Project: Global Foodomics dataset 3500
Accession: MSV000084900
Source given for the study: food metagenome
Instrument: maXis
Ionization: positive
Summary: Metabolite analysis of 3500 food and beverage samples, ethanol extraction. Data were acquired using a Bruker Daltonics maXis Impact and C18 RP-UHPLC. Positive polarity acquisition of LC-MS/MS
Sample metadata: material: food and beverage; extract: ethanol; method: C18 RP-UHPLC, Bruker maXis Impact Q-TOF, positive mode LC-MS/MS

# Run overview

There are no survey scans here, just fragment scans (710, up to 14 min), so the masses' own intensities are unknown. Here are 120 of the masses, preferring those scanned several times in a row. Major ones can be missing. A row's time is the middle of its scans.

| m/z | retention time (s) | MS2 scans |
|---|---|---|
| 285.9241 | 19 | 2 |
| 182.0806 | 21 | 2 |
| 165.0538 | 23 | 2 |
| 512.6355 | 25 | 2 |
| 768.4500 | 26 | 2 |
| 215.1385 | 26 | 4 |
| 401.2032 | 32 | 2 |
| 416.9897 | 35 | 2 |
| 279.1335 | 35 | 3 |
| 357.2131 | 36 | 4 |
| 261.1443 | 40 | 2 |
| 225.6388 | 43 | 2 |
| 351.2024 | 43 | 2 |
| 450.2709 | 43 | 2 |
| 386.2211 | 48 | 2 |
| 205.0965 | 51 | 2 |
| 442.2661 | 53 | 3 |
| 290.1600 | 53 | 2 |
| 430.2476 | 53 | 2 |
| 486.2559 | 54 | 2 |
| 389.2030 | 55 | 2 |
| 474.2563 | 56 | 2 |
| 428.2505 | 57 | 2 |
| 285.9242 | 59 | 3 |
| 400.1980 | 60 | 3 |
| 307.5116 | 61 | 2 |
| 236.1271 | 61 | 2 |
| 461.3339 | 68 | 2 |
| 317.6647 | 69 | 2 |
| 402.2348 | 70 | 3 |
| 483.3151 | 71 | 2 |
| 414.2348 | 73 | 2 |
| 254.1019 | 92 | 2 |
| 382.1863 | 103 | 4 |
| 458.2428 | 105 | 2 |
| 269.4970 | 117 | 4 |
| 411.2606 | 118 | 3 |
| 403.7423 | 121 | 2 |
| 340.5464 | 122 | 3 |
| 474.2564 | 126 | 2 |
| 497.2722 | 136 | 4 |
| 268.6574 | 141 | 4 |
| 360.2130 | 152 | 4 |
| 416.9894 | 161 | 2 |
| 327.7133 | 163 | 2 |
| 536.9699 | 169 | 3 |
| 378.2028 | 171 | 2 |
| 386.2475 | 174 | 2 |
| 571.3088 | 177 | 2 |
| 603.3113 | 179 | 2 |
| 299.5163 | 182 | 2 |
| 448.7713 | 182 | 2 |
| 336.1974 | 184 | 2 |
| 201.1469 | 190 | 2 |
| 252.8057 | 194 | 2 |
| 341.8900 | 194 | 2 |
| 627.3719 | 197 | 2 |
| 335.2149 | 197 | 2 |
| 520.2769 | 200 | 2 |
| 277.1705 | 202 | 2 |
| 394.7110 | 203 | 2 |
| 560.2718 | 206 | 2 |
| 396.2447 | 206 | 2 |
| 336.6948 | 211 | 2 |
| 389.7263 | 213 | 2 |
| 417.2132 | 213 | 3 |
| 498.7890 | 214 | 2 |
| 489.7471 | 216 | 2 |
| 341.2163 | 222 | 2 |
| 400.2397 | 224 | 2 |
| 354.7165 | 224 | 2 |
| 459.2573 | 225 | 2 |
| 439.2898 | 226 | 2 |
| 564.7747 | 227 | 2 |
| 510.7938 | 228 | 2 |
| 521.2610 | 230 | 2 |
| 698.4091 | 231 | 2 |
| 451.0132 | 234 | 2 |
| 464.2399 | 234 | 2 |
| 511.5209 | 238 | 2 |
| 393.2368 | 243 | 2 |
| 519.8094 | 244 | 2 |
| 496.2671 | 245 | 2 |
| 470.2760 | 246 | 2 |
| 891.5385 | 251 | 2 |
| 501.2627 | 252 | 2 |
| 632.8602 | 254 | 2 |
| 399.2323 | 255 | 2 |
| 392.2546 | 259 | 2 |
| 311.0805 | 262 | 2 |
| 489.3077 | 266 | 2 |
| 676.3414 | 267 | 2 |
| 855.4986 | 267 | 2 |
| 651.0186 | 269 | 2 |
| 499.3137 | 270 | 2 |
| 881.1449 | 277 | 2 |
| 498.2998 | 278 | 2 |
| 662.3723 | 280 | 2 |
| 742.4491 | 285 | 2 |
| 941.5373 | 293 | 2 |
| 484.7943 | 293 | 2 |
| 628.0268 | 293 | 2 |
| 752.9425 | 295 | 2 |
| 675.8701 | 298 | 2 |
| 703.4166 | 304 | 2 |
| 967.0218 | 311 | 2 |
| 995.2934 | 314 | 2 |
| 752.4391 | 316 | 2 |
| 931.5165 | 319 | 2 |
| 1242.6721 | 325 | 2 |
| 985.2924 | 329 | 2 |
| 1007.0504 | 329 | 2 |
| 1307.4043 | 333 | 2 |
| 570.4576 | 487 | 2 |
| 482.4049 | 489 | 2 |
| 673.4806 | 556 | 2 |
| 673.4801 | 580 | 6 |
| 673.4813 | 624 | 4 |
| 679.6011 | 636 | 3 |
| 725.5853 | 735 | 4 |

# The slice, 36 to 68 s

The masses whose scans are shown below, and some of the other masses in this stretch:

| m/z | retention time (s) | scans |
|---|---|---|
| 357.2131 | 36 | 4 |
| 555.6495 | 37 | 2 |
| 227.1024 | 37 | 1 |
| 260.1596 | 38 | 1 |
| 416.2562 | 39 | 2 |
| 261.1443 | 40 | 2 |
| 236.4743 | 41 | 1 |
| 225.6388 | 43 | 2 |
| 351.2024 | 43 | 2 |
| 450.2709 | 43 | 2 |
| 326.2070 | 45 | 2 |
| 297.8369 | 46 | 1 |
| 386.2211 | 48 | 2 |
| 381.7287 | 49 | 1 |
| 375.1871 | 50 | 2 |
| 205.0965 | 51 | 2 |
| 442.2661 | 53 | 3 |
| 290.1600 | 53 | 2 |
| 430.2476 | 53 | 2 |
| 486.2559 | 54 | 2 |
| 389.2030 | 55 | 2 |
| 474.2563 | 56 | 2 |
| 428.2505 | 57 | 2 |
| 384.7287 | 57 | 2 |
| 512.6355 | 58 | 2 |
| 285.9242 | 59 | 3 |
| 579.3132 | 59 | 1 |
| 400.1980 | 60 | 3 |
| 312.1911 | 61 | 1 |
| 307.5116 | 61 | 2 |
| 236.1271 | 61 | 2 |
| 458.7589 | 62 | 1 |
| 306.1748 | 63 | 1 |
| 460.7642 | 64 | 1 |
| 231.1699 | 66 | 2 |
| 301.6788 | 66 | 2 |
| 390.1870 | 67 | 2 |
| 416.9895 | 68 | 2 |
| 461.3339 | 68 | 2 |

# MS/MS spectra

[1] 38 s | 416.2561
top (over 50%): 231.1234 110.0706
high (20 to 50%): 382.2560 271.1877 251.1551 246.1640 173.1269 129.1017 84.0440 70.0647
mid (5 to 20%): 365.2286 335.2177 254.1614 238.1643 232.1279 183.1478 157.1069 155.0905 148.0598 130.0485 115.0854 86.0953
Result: Low-mass fragments fit 157.1069 C6H13N4O+, 148.0598 C5H10NO4+, 130.0485 C5H8NO3+, 115.0854 C5H11N2O+, 110.0706 C5H8N3+, 86.0953 C5H12N+, 84.0440 C4H6NO+, 70.0647 C4H8N+.

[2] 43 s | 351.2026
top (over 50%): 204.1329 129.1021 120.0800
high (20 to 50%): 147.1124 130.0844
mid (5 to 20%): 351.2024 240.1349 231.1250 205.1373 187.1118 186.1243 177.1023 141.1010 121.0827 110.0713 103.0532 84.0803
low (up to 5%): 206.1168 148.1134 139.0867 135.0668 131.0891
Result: Likely phenylalanylglycyllysine, NCCCCC(NC(=O)CNC(=O)C(N)Cc1ccccc1)C(=O)O or a close isomer (C17H26N4O4, [M+H]+). Class: Polypeptides.
Assigned peaks:
- 351.2024 = C17H27N4O4+ precursor
- 204.1329 = C8H18N3O3+
- 147.1124 = C6H15N2O2+
- 141.1010 = C7H13N2O+
- 139.0867 = C7H11N2O+
- 120.0800 = C8H10N+
- 110.0713 = C5H8N3+
- 103.0532 = C8H7+
- 84.0803 = C5H10N+

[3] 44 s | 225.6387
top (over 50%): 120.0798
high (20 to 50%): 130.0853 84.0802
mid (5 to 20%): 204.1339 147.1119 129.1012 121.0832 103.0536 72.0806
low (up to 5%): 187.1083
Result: No annotation.

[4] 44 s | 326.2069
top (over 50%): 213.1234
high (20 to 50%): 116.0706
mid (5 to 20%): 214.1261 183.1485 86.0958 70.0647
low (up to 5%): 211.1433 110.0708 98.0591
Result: Ion formula C16H28N3O4+; adduct and structure open.

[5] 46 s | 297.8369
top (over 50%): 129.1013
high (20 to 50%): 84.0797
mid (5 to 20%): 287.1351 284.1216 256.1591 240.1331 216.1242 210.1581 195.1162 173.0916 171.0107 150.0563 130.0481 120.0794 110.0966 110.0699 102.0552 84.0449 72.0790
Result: Low-mass fragments fit 84.0797 C5H10N+.

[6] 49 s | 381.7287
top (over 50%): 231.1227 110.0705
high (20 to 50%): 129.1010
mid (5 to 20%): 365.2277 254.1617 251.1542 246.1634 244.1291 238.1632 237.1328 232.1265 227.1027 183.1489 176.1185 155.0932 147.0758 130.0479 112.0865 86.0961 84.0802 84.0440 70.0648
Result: Low-mass fragments fit 147.0758 C5H11N2O3+, 112.0865 C5H10N3+, 110.0705 C5H8N3+, 86.0961 C5H12N+, 84.0802 C5H10N+, 84.0440 C4H6NO+, 70.0648 C4H8N+.

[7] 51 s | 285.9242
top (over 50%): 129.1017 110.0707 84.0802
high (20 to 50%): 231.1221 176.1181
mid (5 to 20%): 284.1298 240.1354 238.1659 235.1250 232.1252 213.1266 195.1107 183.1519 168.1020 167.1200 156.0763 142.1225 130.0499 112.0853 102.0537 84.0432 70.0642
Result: Low-mass fragments fit 84.0802 C5H10N+, 84.0432 C4H6NO+, 70.0642 C4H8N+.

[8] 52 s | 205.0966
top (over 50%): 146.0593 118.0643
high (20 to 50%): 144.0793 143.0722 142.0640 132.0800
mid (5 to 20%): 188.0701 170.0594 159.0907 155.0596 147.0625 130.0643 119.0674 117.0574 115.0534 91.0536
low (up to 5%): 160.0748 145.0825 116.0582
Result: [M+H]+ of Tryptophan (C11H12N2O2); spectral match. NC(Cc1c[nH]c2ccccc12)C(=O)O.
Assigned peaks:
- 188.0701 = C11H10NO2+
- 170.0594 = C11H8NO+
- 159.0907 = C10H11N2+ tryptophan immonium
- 146.0593 = C9H8NO+
- 144.0793 = C10H10N+
- 143.0722 = C10H9N+•
- 142.0640 = C10H8N+
- 132.0800 = C9H10N+ (*Cc1c[nH]c2ccccc12)
- 130.0643 = C9H8N+ indolylmethyl (quinolinium)
- 118.0643 = C8H8N+ (*c1c[nH]c2ccccc12)
- 117.0574 = C8H7N+•
- 115.0534 = C9H7+
- 91.0536 = C7H7+

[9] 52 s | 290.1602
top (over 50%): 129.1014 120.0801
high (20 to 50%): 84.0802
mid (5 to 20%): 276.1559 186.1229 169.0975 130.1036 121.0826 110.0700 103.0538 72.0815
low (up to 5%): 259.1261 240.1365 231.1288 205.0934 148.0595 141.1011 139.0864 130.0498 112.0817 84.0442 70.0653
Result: Ranked ion formulas (unconfirmed): C14H20N5O2+ 0.55. If right, neutral C14H19N5O2, [M+H]+. Under C14H20N5O2+: peaks explained: 186.1229 C8H16N3O2+, 141.1011 C7H13N2O+, 139.0864 C7H11N2O+, 120.0801 C8H10N+, 110.0700 C5H8N3+, 103.0538 C8H7+, 84.0802 C5H10N+.

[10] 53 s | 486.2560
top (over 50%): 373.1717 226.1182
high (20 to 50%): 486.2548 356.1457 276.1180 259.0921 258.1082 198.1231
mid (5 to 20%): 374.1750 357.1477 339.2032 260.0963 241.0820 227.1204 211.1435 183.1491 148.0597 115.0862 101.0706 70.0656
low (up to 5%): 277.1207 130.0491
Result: C21H36N5O8+; most likely C21H35N5O8 as [M+H]+. No structure assigned. Class: Polypeptides.
Ranked candidates for C21H35N5O8 [M+H]+:
- CCC(C)C(N)C(=O)N1CCCC1C(=O)NC(CCC(N)=O)C(=O)NC(CCC(=O)O)C(=O)O (in silico), p=11%
- CC(C)CC(N)C(=O)N1CCCC1C(=O)NC(CCC(N)=O)C(=O)NC(CCC(=O)O)C(=O)O (in silico), p=6%
- something else, p=83%
Assigned peaks:
- 486.2548 = C21H36N5O8+ precursor
- 276.1180 = C10H18N3O6+
- 258.1082 = C12H18O6+•
- 211.1435 = C11H19N2O2+
- 198.1231 = C9H16N3O2+
- 148.0597 = C5H10NO4+
- 130.0491 = C5H8NO3+
- 115.0862 = C5H11N2O+
- 101.0706 = C4H9N2O+
- 70.0656 = C4H8N+

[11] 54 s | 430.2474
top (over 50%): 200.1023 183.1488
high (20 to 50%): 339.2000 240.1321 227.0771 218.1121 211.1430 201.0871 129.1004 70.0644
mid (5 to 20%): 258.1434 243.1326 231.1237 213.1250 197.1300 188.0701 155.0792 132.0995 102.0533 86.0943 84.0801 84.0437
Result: Low-mass fragments fit 84.0801 C5H10N+, 84.0437 C4H6NO+, 70.0644 C4H8N+.

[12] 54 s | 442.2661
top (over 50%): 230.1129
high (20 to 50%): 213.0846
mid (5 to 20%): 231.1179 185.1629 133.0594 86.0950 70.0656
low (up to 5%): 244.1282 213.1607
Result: C20H36N5O6+; most likely C20H35N5O6 as [M+H]+. No structure assigned.
Ranked candidates for C20H35N5O6 [M+H]+:
- CCC(C)C(N)C(=O)NC(C(=O)N1CCCC1C(=O)NC(CC(N)=O)C(=O)O)C(C)C (in silico), p=10%
- CC(C)CC(N)C(=O)NC(C(=O)N1CCCC1C(=O)NC(CC(N)=O)C(=O)O)C(C)C (in silico), p=7%
- something else, p=83%
Assigned peaks:
- 230.1129 = C9H16N3O4+
- 213.0846 = C7H11N5O3+•
- 185.1629 = C10H21N2O+
- 133.0594 = C4H9N2O3+
- 86.0950 = C5H12N+
- 70.0656 = C4H8N+

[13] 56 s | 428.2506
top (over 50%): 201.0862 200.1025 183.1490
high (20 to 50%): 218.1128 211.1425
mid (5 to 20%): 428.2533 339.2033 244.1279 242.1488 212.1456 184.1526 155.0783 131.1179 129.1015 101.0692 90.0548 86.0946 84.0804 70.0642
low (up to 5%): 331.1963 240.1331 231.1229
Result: Tentatively CC(C)CC(NC(=O)C1CCCN1)C(=O)NC(CCC(N)=O)C(=O)NC(C)C(=O)O or a related isomer (C19H33N5O6, [M+H]+). Class: Polypeptides.
Ranked candidates for C19H33N5O6 [M+H]+:
- CC(C)CC(NC(=O)C1CCCN1)C(=O)NC(CCC(N)=O)C(=O)NC(C)C(=O)O, p=32%
- CCC(C)C(NC(=O)C1CCCN1)C(=O)NC(CCC(N)=O)C(=O)NC(C)C(=O)O, p=25%
- something else, p=43%
Assigned peaks:
- 331.1963 = C14H27N4O5+
- 244.1279 = C10H18N3O4+
- 242.1488 = C11H20N3O3+
- 240.1331 = C11H18N3O3+
- 231.1229 = C12H15N4O+
- 218.1128 = C8H16N3O4+
- 211.1425 = C11H19N2O2+
- 201.0862 = C8H13N2O4+
- 200.1025 = C8H14N3O3+
- 183.1490 = C10H19N2O+
- 131.1179 = C6H15N2O+
- 90.0548 = C3H8NO2+
- 84.0804 = C5H10N+
- 70.0642 = C4H8N+

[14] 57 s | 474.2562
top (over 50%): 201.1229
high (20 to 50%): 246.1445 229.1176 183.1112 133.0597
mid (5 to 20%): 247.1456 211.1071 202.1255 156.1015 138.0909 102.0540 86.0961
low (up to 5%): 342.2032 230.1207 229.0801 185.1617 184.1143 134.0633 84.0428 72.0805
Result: Ion formula C20H36N5O8+; adduct and structure open.
Assigned peaks:
- 229.1176 = C10H17N2O4+
- 211.1071 = C10H15N2O3+
- 201.1229 = C9H17N2O3+
- 183.1112 = C9H15N2O2+
- 156.1015 = C8H14NO2+
- 138.0909 = C8H12NO+
- 133.0597 = C4H9N2O3+
- 102.0540 = C4H8NO2+
- 86.0961 = C5H12N+

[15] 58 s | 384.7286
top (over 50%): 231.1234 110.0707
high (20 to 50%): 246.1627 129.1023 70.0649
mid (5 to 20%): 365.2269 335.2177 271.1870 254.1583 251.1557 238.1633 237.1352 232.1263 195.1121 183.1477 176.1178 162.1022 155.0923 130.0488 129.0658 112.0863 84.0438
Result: Low-mass fragments fit 130.0488 C5H8NO3+, 112.0863 C5H10N3+, 110.0707 C5H8N3+, 84.0438 C4H6NO+, 70.0649 C4H8N+.

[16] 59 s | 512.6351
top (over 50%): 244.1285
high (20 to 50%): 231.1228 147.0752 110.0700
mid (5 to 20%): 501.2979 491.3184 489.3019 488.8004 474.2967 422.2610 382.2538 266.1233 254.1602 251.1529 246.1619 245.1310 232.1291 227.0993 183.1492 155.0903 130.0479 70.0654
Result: Low-mass fragments fit 147.0752 C5H11N2O3+, 110.0700 C5H8N3+, 70.0654 C4H8N+.

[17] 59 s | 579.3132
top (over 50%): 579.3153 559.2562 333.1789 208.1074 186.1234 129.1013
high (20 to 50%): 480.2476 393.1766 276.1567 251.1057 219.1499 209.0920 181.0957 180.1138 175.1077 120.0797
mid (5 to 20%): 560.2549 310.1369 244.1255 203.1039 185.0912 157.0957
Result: Low-mass fragments fit 120.0797 C8H10N+.

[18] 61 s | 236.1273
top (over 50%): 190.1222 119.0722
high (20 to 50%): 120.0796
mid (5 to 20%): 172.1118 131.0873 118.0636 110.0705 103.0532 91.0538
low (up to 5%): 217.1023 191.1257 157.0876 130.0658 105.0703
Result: C13H18NO3+; most likely C13H17NO3 as [M+H]+. No structure assigned. Class: Carboxylic acids and derivatives.
Ranked candidates for C13H17NO3 [M+H]+:
- CC(=O)C(C)NC(Cc1ccccc1)C(=O)O (in silico), p=19%
- something else, p=81%
Assigned peaks:
- 190.1222 = C12H16NO+
- 172.1118 = C12H14N+
- 120.0796 = C8H10N+
- 119.0722 = C8H9N+•
- 118.0636 = C8H8N+
- 103.0532 = C8H7+
- 91.0538 = C7H7+

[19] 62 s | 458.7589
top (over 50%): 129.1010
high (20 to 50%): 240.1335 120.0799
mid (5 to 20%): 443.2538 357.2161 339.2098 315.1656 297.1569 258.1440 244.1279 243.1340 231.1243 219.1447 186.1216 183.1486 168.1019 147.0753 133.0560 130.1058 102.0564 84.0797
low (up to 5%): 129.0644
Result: Low-mass fragments fit 147.0753 C5H11N2O3+, 120.0799 C8H10N+, 84.0797 C5H10N+.

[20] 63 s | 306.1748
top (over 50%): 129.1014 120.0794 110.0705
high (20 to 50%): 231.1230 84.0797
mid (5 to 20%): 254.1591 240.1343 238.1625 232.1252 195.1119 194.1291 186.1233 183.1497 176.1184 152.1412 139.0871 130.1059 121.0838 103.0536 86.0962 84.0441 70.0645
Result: Low-mass fragments fit 110.0705 C5H8N3+, 103.0536 C8H7+, 86.0962 C5H12N+, 84.0797 C5H10N+, 84.0441 C4H6NO+, 70.0645 C4H8N+.

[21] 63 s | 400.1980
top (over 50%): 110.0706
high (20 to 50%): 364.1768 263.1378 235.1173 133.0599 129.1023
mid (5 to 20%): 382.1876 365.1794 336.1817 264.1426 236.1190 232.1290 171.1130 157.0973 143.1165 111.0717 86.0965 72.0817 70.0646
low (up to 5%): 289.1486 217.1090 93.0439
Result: Likely NC(Cc1cnc[nH]1)C(=O)N1CCCC1C(=O)NC(Cc1ccccc1)C(=O)O or a close isomer (C20H25N5O4, [M+H]+).
Assigned peaks:
- 263.1378 = C14H19N2O3+
- 235.1173 = C11H15N4O2+
- 143.1165 = C7H15N2O+
- 133.0599 = C4H9N2O3+
- 110.0706 = C5H8N3+
- 86.0965 = C5H12N+
- 70.0646 = C4H8N+

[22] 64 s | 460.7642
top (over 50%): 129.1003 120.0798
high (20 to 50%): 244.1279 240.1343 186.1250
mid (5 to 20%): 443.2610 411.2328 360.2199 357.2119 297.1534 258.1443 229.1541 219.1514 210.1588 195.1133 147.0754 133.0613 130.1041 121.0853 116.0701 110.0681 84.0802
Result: Low-mass fragments fit 147.0754 C5H11N2O3+, 120.0798 C8H10N+, 116.0701 C5H10NO2+, 84.0802 C5H10N+.

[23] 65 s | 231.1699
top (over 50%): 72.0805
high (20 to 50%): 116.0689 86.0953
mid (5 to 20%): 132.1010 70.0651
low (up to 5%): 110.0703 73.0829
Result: Ion formula C11H23N2O3+; adduct and structure open.
Assigned peaks:
- 132.1010 = C6H14NO2+
- 86.0953 = C5H12N+
- 72.0805 = C4H10N+
- 70.0651 = C4H8N+

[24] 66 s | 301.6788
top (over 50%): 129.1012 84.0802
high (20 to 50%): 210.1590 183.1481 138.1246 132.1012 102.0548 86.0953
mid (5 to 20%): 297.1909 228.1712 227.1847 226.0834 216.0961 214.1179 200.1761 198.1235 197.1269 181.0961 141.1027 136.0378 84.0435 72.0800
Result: Low-mass fragments fit 86.0953 C5H12N+, 84.0802 C5H10N+, 84.0435 C4H6NO+, 72.0800 C4H10N+.

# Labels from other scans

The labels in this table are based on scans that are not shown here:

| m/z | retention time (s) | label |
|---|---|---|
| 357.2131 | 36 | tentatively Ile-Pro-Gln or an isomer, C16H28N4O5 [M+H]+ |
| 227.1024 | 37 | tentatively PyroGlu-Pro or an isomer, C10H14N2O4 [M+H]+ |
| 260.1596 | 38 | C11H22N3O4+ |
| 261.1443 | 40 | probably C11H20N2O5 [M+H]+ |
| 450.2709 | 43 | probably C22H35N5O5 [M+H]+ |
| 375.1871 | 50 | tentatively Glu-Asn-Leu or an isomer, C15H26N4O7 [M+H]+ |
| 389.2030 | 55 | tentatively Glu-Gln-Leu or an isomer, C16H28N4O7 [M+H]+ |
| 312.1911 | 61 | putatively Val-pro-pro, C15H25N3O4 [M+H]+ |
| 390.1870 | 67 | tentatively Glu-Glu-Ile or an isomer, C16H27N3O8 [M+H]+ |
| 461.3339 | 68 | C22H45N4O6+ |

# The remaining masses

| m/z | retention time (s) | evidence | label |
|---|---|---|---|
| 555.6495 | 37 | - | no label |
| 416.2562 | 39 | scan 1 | no label |
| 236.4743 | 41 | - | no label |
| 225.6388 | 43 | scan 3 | no label |
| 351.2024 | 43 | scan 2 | likely phenylalanylglycyllysine or an isomer, C17H26N4O4 [M+H]+ |
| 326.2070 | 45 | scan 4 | probably C16H28N3O4+ |
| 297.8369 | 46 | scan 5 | no label |
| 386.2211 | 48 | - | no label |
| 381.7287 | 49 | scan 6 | no label |
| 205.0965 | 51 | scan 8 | putatively Tryptophan, C11H12N2O2 [M+H]+ |
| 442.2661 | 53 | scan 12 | probably C20H35N5O6 [M+H]+ |
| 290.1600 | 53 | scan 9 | no label |
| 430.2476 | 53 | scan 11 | no label |
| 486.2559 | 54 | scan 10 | probably C21H35N5O8 [M+H]+ |
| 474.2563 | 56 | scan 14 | C20H36N5O8+ |
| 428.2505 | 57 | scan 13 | tentatively CC(C)CC(NC(=O)C1CCCN1)C(=O)NC(CCC(N)=O)C(=O)NC(C)C(=O)O or an isomer, C19H33N5O6 [M+H]+ |
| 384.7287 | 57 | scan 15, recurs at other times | no label (perhaps background, or a peak's tail) |
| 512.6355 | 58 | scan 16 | no label |
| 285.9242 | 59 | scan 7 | no label |
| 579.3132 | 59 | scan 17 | no label |
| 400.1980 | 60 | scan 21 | likely NC(Cc1cnc[nH]1)C(=O)N1CCCC1C(=O)NC(Cc1ccccc1)C(=O)O or an isomer, C20H25N5O4 [M+H]+ |
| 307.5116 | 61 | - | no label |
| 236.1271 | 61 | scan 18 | probably C13H17NO3 [M+H]+ |
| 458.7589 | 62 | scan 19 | no label |
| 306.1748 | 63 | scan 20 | no label |
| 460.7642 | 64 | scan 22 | no label |
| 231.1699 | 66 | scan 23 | C11H23N2O3+ |
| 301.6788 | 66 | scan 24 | no label |
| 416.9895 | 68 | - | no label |